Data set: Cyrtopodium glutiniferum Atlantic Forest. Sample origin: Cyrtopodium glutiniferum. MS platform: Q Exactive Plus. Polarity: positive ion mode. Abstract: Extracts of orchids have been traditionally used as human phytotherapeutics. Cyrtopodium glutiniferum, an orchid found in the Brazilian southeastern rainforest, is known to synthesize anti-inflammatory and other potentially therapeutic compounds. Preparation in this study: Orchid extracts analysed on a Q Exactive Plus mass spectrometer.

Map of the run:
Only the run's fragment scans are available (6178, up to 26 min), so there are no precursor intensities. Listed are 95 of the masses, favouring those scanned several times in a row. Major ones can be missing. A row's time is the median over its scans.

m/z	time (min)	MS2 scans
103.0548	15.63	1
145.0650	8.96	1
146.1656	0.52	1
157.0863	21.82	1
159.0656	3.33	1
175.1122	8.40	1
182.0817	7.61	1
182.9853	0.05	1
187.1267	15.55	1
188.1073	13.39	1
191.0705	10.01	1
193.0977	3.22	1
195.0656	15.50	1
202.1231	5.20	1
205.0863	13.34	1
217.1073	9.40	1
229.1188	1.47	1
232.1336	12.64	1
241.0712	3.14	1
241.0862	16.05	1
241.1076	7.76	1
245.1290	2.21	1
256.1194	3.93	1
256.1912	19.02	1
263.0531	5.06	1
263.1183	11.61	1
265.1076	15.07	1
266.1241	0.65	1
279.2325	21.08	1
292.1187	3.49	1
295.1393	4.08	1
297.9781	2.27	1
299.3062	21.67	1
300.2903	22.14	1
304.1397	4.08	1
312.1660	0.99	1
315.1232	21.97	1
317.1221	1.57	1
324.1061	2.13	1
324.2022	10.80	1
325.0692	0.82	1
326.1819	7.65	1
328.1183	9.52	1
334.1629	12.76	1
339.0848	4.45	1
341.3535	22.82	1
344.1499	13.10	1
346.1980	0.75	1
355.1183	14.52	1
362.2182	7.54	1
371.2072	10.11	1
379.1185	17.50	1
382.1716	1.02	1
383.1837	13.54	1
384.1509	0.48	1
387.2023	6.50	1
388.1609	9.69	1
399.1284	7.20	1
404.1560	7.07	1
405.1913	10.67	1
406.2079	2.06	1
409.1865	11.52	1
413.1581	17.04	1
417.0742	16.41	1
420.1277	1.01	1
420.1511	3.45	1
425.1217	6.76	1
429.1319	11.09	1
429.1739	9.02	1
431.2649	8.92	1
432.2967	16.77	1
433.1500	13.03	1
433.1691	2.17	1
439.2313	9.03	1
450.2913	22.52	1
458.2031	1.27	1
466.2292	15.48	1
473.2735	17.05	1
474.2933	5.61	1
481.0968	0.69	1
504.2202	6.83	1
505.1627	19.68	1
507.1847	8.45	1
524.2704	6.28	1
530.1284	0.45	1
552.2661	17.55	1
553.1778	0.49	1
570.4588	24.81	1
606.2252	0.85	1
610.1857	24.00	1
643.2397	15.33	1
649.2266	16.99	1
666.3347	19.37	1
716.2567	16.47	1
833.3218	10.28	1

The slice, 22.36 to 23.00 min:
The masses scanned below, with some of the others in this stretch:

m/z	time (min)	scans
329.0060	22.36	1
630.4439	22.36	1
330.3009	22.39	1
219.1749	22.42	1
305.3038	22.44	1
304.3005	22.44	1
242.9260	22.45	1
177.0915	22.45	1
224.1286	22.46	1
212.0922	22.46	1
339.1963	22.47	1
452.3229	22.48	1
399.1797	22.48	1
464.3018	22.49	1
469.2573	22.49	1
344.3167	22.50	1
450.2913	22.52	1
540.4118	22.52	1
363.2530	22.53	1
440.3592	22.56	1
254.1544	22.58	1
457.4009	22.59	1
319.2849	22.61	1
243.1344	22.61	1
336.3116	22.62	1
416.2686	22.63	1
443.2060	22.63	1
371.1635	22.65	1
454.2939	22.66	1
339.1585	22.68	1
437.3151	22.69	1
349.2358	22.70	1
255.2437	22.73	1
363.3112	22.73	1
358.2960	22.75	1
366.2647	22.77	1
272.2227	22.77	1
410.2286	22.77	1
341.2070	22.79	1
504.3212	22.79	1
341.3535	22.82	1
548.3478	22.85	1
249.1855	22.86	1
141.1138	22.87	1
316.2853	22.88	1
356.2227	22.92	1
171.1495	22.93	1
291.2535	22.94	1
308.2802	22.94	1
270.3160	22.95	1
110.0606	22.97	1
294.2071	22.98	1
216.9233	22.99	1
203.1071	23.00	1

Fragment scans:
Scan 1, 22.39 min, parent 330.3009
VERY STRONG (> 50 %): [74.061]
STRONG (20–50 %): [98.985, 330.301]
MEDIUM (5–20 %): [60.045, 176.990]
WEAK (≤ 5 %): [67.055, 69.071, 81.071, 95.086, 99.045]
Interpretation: Composition C19H40NO3+; not identified further.
Peak formulas, by exact mass: 60.045: C2H6NO+ | 74.061: C3H8NO+ | 99.045: C5H7O2+ | 330.301: C19H40NO3+ precursor

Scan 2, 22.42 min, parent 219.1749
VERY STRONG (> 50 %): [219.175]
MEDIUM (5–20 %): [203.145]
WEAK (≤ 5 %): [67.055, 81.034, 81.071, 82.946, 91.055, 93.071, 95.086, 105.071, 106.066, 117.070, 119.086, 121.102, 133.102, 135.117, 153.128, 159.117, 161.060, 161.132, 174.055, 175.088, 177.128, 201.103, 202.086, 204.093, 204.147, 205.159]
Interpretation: Composition C15H23O+; not identified further.
Peak formulas, by exact mass: 67.055: C5H7+ | 81.034: C5H5O+ | 81.071: C6H9+ | 91.055: C7H7+ | 93.071: C7H9+ | 95.086: C7H11+ | 105.071: C8H9+ | 117.070: C9H9+ | 119.086: C9H11+ | 121.102: C9H13+ | 133.102: C10H13+ | 135.117: C10H15+ | 153.128: C10H17O+ | 159.117: C12H15+ | 177.128: C12H17O+ | 203.145: C14H19O+ | 205.159: C14H21O+ | 219.175: C15H23O+ precursor
Possible structures for C15H24O2 [M+H-H2O]+ (probability): 26% 2,6-di-tert-butyl-4-methoxyphenol, COc1cc(C(C)(C)C)c(O)c(C(C)(C)C)c1 | 13% 3,5-Di-tert-butyl-4-hydroxybenzyl alcohol, CC(C)(C)c1cc(CO)cc(C(C)(C)C)c1O | 61% none of these

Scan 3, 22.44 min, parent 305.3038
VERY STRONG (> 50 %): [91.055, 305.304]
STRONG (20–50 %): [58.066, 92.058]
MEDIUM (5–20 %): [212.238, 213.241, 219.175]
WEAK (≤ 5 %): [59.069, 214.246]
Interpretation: [M]+ of C21H38N: Benzododecinium, CCCCCCCCCCCC[N+](C)(C)Cc1ccccc1, or an isomer much like it. What was isolated is the M+1 isotope of that ion.

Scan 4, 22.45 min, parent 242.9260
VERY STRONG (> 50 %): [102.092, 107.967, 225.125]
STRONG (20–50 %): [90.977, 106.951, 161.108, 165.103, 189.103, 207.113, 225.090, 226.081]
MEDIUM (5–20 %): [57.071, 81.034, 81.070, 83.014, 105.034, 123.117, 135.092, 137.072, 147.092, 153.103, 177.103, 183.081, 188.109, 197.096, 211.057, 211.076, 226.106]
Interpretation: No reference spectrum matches. No confident formula.

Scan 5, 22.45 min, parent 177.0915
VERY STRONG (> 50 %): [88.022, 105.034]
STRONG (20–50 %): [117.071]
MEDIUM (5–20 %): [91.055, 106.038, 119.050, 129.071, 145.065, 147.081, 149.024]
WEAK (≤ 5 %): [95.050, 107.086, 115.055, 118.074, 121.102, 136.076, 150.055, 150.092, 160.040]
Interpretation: Composition C11H13O2+; not identified further.
Peak formulas, by exact mass: 91.055: C7H7+ | 105.034: C7H5O+ | 115.055: C9H7+ | 117.071: C9H9+ | 119.050: C8H7O+ | 121.102: C9H13+ | 129.071: C10H9+ | 145.065: C10H9O+ | 147.081: C10H11O+

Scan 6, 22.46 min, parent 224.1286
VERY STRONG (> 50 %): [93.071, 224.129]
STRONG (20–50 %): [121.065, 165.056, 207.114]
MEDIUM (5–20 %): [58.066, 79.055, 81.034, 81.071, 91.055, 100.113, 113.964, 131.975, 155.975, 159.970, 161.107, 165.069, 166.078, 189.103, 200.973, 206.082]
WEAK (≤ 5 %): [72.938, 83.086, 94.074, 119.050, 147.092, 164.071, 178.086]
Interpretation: Composition C12H18NO3+; not identified further.
Peak formulas, by exact mass: 58.066: C3H8N+ | 79.055: C6H7+ | 81.034: C5H5O+ | 81.071: C6H9+ | 83.086: C6H11+ | 91.055: C7H7+ | 93.071: C7H9+ | 100.113: C6H14N+ | 119.050: C8H7O+ | 121.065: C8H9O+ | 164.071: C9H10NO2+ | 165.056: C9H9O3+ | 178.086: C10H12NO2+ | 224.129: C12H18NO3+ precursor

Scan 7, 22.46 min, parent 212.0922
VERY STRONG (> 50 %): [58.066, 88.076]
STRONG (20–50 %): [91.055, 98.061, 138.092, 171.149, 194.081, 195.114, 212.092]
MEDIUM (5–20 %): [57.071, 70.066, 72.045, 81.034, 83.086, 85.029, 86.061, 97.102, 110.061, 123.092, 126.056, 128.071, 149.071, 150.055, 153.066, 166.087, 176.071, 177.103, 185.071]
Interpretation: Composition C10H14NO4+; not identified further.
Peak formulas, by exact mass: 57.071: C4H9+ | 58.066: C3H8N+ | 70.066: C4H8N+ | 72.045: C3H6NO+ | 81.034: C5H5O+ | 83.086: C6H11+ | 85.029: C4H5O2+ | 86.061: C4H8NO+ | 88.076: C4H10NO+ | 91.055: C7H7+ | 97.102: C7H13+ | 98.061: C5H8NO+ | 110.061: C6H8NO+ | 126.056: C6H8NO2+ | 128.071: C6H10NO2+ | 138.092: C8H12NO+ | 150.055: C8H8NO2+ | 166.087: C9H12NO2+ | 176.071: C10H10NO2+ | 212.092: C10H14NO4+ precursor

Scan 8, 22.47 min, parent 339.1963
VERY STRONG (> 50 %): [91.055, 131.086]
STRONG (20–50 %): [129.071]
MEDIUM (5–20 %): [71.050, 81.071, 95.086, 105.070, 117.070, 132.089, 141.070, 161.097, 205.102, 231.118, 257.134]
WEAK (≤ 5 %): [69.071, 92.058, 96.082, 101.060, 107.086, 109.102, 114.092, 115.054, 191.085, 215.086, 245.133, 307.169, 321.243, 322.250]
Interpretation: Composition C22H27O3+; not identified further.
Peak formulas, by exact mass: 69.071: C5H9+ | 71.050: C4H7O+ | 81.071: C6H9+ | 91.055: C7H7+ | 95.086: C7H11+ | 105.070: C8H9+ | 109.102: C8H13+ | 117.070: C9H9+ | 129.071: C10H9+ | 131.086: C10H11+ | 141.070: C11H9+ | 161.097: C11H13O+ | 205.102: C16H13+ | 257.134: C20H17+

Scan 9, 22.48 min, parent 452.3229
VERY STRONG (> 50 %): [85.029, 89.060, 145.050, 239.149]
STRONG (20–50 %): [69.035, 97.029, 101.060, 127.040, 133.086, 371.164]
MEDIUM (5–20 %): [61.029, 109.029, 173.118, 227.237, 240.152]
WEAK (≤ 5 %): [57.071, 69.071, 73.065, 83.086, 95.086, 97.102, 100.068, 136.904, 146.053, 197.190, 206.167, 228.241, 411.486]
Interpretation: C22H46NO8+; most likely C22H42O8 as [M+NH4]+. No structure assigned.
Peak formulas, by exact mass: 61.029: C2H5O2+ | 69.035: C4H5O+ | 69.071: C5H9+ | 85.029: C4H5O2+ | 89.060: C4H9O2+ | 95.086: C7H11+ | 97.029: C5H5O2+ | 101.060: C5H9O2+ | 109.029: C6H5O2+ | 127.040: C6H7O3+ | 133.086: C6H13O3+ | 145.050: C6H9O4+ | 173.118: C9H17O3+ | 227.237: C15H31O+ | 239.149: C10H23O6+
Possible structures for C22H42O8 [M+NH4]+ (probability): 12% CCCCCCCCCCCCCCC(OC1OC(CO)C(O)C(O)C1O)C(=O)O (in silico) | 88% none of these

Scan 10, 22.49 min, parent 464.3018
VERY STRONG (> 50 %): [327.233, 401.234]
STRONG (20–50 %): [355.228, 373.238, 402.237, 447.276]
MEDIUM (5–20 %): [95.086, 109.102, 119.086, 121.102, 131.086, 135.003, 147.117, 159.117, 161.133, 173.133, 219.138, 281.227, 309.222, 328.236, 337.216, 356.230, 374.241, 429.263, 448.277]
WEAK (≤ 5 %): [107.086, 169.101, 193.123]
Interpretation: C26H42NO6+; most likely C26H38O6 as [M+NH4]+. No structure assigned.
Peak formulas, by exact mass: 95.086: C7H11+ | 109.102: C8H13+ | 119.086: C9H11+ | 121.102: C9H13+ | 131.086: C10H11+ | 147.117: C11H15+ | 161.133: C12H17+ | 173.133: C13H17+ | 327.233: C22H31O2+ | 355.228: C23H31O3+ | 401.234: C24H33O5+ | 447.276: C26H39O6+

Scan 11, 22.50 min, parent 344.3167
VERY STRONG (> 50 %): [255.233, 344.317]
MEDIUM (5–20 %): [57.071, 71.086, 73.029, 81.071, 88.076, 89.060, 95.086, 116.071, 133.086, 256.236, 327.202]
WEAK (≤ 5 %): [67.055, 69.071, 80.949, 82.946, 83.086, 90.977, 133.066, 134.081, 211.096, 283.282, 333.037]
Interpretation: Composition C20H42NO3+; not identified further.
Peak formulas, by exact mass: 57.071: C4H9+ | 71.086: C5H11+ | 73.029: C3H5O2+ | 81.071: C6H9+ | 88.076: C4H10NO+ | 95.086: C7H11+ | 116.071: C5H10NO2+ | 255.233: C16H31O2+ | 344.317: C20H42NO3+ precursor

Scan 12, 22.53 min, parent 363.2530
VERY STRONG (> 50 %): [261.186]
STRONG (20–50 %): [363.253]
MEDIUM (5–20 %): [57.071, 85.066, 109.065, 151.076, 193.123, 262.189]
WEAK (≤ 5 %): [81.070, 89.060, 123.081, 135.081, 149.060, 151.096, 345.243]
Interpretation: Composition C22H35O4+; not identified further.
Peak formulas, by exact mass: 57.071: C4H9+ | 85.066: C5H9O+ | 109.065: C7H9O+ | 149.060: C9H9O2+ | 151.076: C9H11O2+ | 193.123: C12H17O2+ | 261.186: C17H25O2+ | 363.253: C22H35O4+ precursor

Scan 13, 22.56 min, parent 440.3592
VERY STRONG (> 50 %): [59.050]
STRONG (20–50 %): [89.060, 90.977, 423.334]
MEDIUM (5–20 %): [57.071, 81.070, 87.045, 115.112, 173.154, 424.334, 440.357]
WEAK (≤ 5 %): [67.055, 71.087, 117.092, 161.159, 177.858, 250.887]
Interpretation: C22H50NO7+; most likely C22H46O7 as [M+NH4]+. No structure assigned. Class: Organooxygen compounds.
Peak formulas, by exact mass: 57.071: C4H9+ | 59.050: C3H7O+ | 67.055: C5H7+ | 81.070: C6H9+ | 87.045: C4H7O2+ | 89.060: C4H9O2+ | 115.112: C7H15O+ | 117.092: C6H13O2+ | 173.154: C10H21O2+ | 423.334: C22H47O7+ | 440.357: C22H50NO7+ precursor
Possible structures for C22H46O7 [M+NH4]+ (probability): 34% CCCCOCC(C)OCC(C)OCC(C)OCC(C)OCC(C)OCC(C)O | 7% CCCCOC(C)COC(C)COC(C)COC(C)COC(C)COC(C)CO | 3% CCCCOCCCOCCCOCCCOCCCOCCCOCCCO (in silico) | 56% none of these

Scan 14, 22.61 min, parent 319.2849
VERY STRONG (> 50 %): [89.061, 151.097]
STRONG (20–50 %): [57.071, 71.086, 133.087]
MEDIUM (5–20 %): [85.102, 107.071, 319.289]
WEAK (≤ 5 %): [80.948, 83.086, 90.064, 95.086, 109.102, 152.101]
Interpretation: Composition C18H39O4+; not identified further.
Peak formulas, by exact mass: 57.071: C4H9+ | 71.086: C5H11+ | 85.102: C6H13+ | 107.071: C4H11O3+ | 151.097: C6H15O4+ | 319.289: C18H39O4+ precursor

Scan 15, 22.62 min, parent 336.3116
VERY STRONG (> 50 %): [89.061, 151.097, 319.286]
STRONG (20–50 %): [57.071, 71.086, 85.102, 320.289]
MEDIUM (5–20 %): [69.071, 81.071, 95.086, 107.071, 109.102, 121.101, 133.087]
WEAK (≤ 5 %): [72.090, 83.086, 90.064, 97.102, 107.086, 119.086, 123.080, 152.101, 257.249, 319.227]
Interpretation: [M+NH4]+ of C18H38O4: Triethylene Glycol Monododecyl Ether, CCCCCCCCCCCCOCCOCCOCCO, or an isomer much like it. Class: Organooxygen compounds.
Peak formulas, by exact mass: 57.071: C4H9+ | 69.071: C5H9+ | 71.086: C5H11+ | 81.071: C6H9+ | 85.102: C6H13+ | 95.086: C7H11+ | 107.071: C4H11O3+ | 109.102: C8H13+ | 121.101: C9H13+ | 151.097: C6H15O4+ | 319.286: C18H39O4+
Possible structures for C18H38O4 [M+NH4]+ (probability): 39% Triethylene Glycol Monododecyl Ether, CCCCCCCCCCCCOCCOCCOCCO | 3% 2-[2-[2-(10-methylundecoxy)ethoxy]ethoxy]ethanol, CC(C)CCCCCCCCCOCCOCCOCCO | 58% none of these

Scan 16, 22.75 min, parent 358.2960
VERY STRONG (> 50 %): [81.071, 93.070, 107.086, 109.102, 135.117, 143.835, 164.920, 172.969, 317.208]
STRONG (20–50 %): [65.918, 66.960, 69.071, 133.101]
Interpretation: Tentative composition C20H40NO4+.
Peak formulas, by exact mass: 69.071: C5H9+ | 81.071: C6H9+ | 93.070: C7H9+ | 107.086: C8H11+ | 109.102: C8H13+ | 133.101: C10H13+ | 135.117: C10H15+

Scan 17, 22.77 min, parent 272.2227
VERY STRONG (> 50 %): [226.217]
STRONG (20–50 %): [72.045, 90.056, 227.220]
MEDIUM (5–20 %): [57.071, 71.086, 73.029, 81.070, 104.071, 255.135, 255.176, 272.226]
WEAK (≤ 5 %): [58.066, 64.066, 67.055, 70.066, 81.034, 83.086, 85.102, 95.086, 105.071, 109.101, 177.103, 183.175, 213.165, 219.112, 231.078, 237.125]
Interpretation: C15H30NO3+; most likely C15H29NO3 as [M+H]+. No structure assigned.
Peak formulas, by exact mass: 57.071: C4H9+ | 71.086: C5H11+ | 72.045: C3H6NO+ | 73.029: C3H5O2+ | 81.034: C5H5O+ | 81.070: C6H9+ | 90.056: C3H8NO2+ | 104.071: C4H10NO2+ | 226.217: C14H28NO+ | 272.226: C15H30NO3+ precursor

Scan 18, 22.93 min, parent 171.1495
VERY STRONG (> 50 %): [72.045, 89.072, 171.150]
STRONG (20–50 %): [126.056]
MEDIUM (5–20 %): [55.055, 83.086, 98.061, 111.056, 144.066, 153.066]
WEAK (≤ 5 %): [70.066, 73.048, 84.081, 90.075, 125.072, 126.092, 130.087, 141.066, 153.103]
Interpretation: C9H19N2O+; most likely C9H18N2O as [M+H]+. No structure assigned.
Peak formulas, by exact mass: 55.055: C4H7+ | 72.045: C3H6NO+ | 83.086: C6H11+ | 89.072: C3H9N2O+ | 98.061: C5H8NO+ | 171.150: C9H19N2O+ precursor
Possible structures for C9H18N2O [M+H]+ (probability): 20% 3-Cyclohexyl-1,1-dimethylurea, CN(C)C(=O)NC1CCCCC1 | 80% none of these

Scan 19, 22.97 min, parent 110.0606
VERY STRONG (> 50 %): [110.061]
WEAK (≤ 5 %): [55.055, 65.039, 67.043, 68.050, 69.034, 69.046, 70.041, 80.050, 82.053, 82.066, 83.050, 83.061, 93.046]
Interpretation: Composition C6H8NO+; not identified further.
Peak formulas, by exact mass: 55.055: C4H7+ | 65.039: C5H5+ | 68.050: C4H6N+ | 69.034: C4H5O+ | 80.050: C5H6N+ | 82.066: C5H8N+ | 83.050: C5H7O+ | 110.061: C6H8NO+ precursor

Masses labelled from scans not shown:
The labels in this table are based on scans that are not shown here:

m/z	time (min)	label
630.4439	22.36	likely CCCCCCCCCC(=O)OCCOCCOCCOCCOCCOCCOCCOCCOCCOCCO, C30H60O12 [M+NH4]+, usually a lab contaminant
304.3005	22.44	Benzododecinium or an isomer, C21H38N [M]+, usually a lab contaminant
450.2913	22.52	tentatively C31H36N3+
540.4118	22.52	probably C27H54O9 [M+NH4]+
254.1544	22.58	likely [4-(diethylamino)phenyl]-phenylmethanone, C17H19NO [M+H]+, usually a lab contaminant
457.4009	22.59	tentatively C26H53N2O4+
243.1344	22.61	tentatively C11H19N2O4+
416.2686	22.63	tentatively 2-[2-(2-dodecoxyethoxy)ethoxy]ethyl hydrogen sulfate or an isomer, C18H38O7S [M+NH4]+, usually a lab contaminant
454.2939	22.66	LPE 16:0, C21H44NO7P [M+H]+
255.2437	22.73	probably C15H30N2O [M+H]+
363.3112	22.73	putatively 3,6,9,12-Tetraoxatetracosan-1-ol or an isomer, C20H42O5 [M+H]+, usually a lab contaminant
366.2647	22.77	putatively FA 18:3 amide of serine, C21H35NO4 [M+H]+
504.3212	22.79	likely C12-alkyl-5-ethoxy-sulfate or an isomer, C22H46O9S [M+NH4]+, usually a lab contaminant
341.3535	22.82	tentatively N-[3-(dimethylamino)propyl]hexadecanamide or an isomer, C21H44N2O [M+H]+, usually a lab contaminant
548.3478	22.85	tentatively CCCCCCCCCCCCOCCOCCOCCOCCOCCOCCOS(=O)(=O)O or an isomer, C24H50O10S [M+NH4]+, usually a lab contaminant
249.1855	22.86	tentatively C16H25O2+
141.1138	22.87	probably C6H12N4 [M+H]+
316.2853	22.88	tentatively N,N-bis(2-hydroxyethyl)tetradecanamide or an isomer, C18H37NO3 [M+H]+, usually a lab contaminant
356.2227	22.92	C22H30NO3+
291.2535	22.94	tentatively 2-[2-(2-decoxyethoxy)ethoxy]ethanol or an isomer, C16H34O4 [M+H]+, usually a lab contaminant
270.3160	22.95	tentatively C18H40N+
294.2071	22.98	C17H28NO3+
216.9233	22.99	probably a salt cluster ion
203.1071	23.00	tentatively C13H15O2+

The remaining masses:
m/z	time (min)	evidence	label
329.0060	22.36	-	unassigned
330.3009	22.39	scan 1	C19H40NO3+
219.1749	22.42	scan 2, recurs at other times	C15H23O+ (perhaps background, or a peak's tail)
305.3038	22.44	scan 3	perhaps an isotope peak of C21H38N+
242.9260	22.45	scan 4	unassigned
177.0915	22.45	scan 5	C11H13O2+
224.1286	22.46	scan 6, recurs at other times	C12H18NO3+ (perhaps background, or a peak's tail)
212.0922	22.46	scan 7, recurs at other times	C10H14NO4+ (perhaps background, or a peak's tail)
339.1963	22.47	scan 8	C22H27O3+
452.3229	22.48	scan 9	probably C22H42O8 [M+NH4]+
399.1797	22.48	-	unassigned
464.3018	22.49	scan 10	probably C26H38O6 [M+NH4]+
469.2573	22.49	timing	probably [M+Na]+ of the molecule that gives 464.3018 (C26H38O6)
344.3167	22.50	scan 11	C20H42NO3+
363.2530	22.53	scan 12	C22H35O4+
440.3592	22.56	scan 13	probably C22H46O7 [M+NH4]+
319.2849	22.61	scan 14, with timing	probably [M+H]+ of the molecule that gives 336.3116 (Triethylene Glycol Monododecyl Ether or an isomer), usually a lab contaminant
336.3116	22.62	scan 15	Triethylene Glycol Monododecyl Ether or an isomer, C18H38O4 [M+NH4]+, usually a lab contaminant
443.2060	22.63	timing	probably [M+2Na-H]+ of the molecule that gives 416.2686 (C18H38O7S), usually a lab contaminant
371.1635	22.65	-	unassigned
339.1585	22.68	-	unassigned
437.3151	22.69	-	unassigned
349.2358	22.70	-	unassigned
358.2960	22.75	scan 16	tentatively C20H40NO4+
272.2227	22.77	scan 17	probably C15H29NO3 [M+H]+
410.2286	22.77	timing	probably [M+2Na-H]+ of the molecule that gives 366.2647 (putatively FA 18:3 amide of serine)
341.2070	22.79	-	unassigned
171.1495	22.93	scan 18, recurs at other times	probably C9H18N2O [M+H]+ (perhaps background, or a peak's tail)
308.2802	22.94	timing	probably [M+NH4]+ of the molecule that gives 291.2535 (tentatively 2-[2-(2-decoxyethoxy)ethoxy]ethanol or an isomer), usually a lab contaminant
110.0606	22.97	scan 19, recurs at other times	C6H8NO+ (perhaps background, or a peak's tail)

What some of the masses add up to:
- At 22.49 min, 2 masses probably come from one molecule, C26H38O6: 464.3018 [M+NH4]+ and 469.2573 [M+Na]+.
- At 22.62 min, 2 masses probably come from one molecule, Triethylene Glycol Monododecyl Ether or an isomer (C18H38O4), usually a lab contaminant: 336.3116 [M+NH4]+ and 319.2849 [M+H]+.
- At 22.63 min, 2 masses probably come from one molecule, tentatively 2-[2-(2-dodecoxyethoxy)ethoxy]ethyl hydrogen sulfate or an isomer (C18H38O7S), usually a lab contaminant: 416.2686 [M+NH4]+ and 443.2060 [M+2Na-H]+.
- At 22.77 min, 2 masses probably come from one molecule, putatively FA 18:3 amide of serine (C21H35NO4): 366.2647 [M+H]+ and 410.2286 [M+2Na-H]+.
- At 22.94 min, 2 masses probably come from one molecule, tentatively 2-[2-(2-decoxyethoxy)ethoxy]ethanol or an isomer (C16H34O4), usually a lab contaminant: 291.2535 [M+H]+ and 308.2802 [M+NH4]+.